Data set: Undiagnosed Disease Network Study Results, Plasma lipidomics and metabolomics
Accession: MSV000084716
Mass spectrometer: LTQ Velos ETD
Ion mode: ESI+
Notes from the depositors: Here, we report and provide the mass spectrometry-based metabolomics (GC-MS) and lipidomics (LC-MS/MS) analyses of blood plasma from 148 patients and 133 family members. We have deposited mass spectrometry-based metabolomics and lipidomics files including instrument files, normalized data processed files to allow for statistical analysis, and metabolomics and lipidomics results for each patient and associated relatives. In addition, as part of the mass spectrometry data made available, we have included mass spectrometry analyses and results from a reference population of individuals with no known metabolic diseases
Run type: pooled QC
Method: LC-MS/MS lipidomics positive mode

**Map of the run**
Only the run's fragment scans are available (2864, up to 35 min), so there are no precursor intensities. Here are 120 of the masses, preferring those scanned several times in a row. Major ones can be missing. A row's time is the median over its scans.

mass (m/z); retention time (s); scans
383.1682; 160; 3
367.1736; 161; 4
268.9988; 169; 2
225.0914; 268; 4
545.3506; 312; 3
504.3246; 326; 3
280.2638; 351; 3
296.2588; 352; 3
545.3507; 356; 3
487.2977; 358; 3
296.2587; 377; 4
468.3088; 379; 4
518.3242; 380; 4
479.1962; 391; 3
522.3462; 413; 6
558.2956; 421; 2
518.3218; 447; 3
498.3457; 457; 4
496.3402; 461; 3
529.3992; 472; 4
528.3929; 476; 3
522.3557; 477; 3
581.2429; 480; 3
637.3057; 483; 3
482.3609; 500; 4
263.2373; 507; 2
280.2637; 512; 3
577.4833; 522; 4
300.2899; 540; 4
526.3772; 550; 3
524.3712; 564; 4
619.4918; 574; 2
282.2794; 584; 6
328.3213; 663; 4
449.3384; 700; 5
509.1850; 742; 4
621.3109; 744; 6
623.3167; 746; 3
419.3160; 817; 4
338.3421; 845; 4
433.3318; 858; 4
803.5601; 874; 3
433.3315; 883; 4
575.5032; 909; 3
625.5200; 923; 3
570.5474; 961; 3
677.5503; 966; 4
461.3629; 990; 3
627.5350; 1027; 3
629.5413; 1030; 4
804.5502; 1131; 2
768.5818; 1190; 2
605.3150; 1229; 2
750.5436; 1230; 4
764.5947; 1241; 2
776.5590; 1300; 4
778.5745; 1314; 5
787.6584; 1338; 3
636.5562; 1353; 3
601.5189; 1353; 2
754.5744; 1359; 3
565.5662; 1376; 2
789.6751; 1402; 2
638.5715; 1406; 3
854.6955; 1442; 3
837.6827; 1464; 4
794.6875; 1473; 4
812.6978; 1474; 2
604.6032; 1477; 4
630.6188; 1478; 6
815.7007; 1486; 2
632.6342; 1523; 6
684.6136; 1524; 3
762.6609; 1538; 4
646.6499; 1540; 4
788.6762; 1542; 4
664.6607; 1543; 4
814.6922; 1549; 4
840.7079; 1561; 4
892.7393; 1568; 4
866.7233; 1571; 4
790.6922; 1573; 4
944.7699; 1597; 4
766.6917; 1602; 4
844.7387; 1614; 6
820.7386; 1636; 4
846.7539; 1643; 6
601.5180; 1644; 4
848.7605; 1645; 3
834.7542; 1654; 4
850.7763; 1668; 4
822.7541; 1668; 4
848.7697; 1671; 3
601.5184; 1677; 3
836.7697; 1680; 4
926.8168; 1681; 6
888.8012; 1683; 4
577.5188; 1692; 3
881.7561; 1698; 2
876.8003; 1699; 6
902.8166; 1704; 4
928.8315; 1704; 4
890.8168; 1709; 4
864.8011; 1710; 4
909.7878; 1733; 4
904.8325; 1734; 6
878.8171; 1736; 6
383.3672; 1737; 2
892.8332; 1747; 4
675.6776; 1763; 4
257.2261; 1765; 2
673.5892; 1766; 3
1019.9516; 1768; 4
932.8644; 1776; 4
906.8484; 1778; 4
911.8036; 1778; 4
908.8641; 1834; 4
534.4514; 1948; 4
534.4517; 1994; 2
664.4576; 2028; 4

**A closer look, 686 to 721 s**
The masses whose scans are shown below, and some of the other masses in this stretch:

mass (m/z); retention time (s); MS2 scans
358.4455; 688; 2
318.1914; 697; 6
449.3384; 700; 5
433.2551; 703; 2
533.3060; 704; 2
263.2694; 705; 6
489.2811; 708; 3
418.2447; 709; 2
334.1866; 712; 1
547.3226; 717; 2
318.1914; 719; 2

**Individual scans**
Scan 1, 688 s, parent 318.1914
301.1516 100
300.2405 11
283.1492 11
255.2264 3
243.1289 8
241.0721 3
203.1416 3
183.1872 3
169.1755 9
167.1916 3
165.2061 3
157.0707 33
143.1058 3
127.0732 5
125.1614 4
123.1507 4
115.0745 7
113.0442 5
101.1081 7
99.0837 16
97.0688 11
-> Ion formula C15H28NO6+; adduct and structure open. A better scan would help confirm this.

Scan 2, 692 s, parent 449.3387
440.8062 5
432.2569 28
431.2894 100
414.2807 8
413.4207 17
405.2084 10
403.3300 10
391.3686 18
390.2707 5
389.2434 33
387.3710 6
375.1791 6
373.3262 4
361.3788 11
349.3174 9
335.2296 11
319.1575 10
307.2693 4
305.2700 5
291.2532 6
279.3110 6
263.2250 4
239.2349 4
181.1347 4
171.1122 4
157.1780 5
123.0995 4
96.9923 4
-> Ion formula probably C26H45N2O4+. A better scan would help confirm this.

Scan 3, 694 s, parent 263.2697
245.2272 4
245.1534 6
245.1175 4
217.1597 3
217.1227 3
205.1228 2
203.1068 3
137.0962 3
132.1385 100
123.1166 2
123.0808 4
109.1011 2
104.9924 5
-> Ion formula probably C14H35N2O2+.
Peak assignments: m/z 132.1385 C7H18NO+ (C7H17NO lost)

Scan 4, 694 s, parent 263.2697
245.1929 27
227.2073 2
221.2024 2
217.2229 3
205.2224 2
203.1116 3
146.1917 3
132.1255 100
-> Ion formula probably C14H35N2O2+. A better scan would help confirm this.

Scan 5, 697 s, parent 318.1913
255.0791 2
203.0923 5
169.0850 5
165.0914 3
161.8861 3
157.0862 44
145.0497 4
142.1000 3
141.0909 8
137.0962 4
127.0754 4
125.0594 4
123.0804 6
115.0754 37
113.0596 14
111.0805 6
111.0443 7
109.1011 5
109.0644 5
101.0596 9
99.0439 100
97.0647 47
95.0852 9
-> C15H28NO6+; most likely C15H24O6 as [M+NH4]+. No structure assigned.
Candidates for C15H24O6 [M+NH4]+, with the chance of each: CC=COC1C(C2COC(C)(C)O2)OC2OC(C)(C)OC21 (11%); other (89%)
Peak assignments: m/z 95.0852 C7H11+; m/z 97.0647 C6H9O+; m/z 99.0439 C5H7O2+; m/z 101.0596 C5H9O2+; m/z 109.0644 C7H9O+; m/z 109.1011 C8H13+; m/z 111.0443 C6H7O2+; m/z 111.0805 C7H11O+; m/z 113.0596 C6H9O2+; m/z 115.0754 C6H11O2+; m/z 123.0804 C8H11O+ (C7H17NO5 lost); m/z 125.0594 C7H9O2+ (C8H19NO4 lost); m/z 137.0962 C9H13O+ (C6H15NO5 lost); m/z 141.0909 C8H13O2+ (C7H15NO4 lost); m/z 145.0497 C6H9O4+ (C9H19NO2 lost); m/z 157.0862 C8H13O3+ (C7H15NO3 lost); m/z 203.0923 C9H15O5+ (C6H13NO lost)

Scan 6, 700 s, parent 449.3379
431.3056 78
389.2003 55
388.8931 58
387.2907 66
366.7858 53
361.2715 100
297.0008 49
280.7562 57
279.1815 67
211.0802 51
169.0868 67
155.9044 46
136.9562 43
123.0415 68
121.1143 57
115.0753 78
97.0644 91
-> Ion formula C26H45N2O4+; adduct and structure open. A better scan would help confirm this.

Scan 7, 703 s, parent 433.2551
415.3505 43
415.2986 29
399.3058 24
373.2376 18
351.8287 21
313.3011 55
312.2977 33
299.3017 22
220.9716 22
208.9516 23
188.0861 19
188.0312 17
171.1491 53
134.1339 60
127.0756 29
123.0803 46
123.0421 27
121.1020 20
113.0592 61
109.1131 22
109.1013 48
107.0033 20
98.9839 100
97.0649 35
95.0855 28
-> Ion formula probably C21H33N6O4+. The call may need more than this one scan.

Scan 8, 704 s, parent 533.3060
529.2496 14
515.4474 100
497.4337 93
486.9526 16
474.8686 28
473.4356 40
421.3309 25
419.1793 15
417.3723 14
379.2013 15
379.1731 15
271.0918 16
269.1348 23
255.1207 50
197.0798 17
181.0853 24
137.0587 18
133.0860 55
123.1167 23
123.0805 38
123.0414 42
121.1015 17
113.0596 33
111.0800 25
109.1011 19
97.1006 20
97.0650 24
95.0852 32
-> Small ions: 133.0860 C6H13O3+, 123.1167 C9H15+, 123.0805 C8H11O+, 121.1015 C9H13+, 113.0596 C6H9O2+, 109.1011 C8H13+, 97.0650 C6H9O+, 95.0852 C7H11+. Commonly read as 133.0860 (polyethylene glycol unit), though other structures fit.

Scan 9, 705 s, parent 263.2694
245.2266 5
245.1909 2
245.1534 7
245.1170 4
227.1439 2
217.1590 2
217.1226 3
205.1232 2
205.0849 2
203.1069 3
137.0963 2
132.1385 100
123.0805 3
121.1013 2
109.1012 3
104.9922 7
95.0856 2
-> Ion formula probably C14H35N2O2+.
Peak assignments: m/z 132.1385 C7H18NO+ (C7H17NO lost)

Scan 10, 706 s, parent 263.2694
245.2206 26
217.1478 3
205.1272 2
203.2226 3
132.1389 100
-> Ion formula probably C14H35N2O2+. A better scan would help confirm this.
Peak assignments: m/z 132.1389 C7H18NO+ (C7H17NO lost)

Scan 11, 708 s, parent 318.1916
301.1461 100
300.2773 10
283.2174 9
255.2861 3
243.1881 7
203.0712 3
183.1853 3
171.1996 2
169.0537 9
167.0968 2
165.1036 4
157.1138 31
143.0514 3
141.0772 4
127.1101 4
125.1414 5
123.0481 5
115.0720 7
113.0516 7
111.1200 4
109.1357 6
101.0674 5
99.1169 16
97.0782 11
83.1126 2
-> Ion formula C15H28NO6+; adduct and structure open. A better scan would help confirm this. Some main peaks are unassigned, so the spectrum may be mixed.

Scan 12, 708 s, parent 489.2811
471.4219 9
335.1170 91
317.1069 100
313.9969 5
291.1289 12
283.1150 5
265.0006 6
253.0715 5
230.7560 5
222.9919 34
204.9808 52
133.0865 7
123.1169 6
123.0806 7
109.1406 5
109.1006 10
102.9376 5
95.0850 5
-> Small ions: 133.0865 C6H13O3+, 123.1169 C9H15+, 123.0806 C8H11O+, 109.1006 C8H13+, 95.0850 C7H11+.

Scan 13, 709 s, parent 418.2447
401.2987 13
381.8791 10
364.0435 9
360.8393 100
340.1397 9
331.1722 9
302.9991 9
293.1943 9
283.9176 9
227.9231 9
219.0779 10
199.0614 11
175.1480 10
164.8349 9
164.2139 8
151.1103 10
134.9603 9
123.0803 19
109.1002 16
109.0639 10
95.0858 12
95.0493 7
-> Small ions: 123.0803 C8H11O+, 95.0858 C7H11+, 95.0493 C6H7O+.

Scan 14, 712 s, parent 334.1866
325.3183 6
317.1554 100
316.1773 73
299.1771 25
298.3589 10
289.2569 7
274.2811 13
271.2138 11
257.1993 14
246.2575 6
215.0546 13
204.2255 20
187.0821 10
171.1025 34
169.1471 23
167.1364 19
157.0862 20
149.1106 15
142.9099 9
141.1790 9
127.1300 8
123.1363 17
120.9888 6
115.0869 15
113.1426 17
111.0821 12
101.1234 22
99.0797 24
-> Losses from the precursor: H2O to 316.1773. Small ions: 157.0862 C8H13O3+, 115.0869 C5H11N2O+.

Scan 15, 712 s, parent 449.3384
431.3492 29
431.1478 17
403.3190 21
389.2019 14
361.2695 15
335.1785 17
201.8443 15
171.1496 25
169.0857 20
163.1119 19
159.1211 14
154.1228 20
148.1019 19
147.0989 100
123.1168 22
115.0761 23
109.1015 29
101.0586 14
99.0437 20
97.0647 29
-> Ion formula probably C26H45N2O4+. A better scan would help confirm this.

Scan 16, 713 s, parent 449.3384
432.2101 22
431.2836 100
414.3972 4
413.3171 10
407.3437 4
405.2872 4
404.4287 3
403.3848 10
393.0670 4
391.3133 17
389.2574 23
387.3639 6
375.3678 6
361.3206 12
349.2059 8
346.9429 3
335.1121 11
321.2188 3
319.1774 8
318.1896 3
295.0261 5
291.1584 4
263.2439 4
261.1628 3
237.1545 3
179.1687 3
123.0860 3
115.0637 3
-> Ion formula probably C26H45N2O4+. A better scan would help confirm this.

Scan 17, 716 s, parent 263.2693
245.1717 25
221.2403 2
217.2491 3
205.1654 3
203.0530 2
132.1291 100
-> Ion formula probably C14H35N2O2+. A better scan would help confirm this. Some main peaks are unassigned, so the spectrum may be mixed.

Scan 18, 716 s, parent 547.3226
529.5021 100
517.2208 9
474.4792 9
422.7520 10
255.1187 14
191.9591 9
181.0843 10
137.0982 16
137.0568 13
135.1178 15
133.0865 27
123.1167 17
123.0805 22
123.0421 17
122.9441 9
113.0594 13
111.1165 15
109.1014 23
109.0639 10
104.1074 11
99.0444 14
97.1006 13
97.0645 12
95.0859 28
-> Small ions: 133.0865 C6H13O3+, 123.1167 C9H15+, 123.0805 C8H11O+, 111.1165 C8H15+, 109.1014 C8H13+, 104.1074 C5H14NO+, 99.0444 C5H7O2+, 97.1006 C7H13+, 97.0645 C6H9O+, 95.0859 C7H11+. Commonly read as 133.0865 (polyethylene glycol unit), though other structures fit.

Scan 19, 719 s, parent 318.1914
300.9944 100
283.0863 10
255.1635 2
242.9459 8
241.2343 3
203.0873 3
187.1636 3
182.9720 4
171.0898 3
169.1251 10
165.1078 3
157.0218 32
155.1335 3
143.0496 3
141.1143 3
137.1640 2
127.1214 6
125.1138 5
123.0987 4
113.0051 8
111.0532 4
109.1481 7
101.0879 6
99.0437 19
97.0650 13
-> Ion formula C15H28NO6+; adduct and structure open. A better scan would help confirm this. Some main peaks are unassigned, so the spectrum may be mixed.

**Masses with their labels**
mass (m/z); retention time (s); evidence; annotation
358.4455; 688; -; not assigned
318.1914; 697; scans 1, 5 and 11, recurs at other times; probably C15H24O6 [M+NH4]+ (perhaps background, or a peak's tail)
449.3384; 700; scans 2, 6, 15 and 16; tentatively C26H45N2O4+
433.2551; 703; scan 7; tentatively C21H33N6O4+
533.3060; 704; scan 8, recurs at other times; not assigned (perhaps background, or a peak's tail)
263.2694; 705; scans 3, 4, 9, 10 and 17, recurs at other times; tentatively C14H35N2O2+ (perhaps background, or a peak's tail)
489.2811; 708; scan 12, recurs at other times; not assigned (perhaps background, or a peak's tail)
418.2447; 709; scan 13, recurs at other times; not assigned (perhaps background, or a peak's tail)
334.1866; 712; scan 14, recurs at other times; not assigned (perhaps background, or a peak's tail)
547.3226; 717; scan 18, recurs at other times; not assigned (perhaps background, or a peak's tail)
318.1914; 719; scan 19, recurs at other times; probably C15H28NO6+ (the spectrum may be mixed) (perhaps background, or a peak's tail)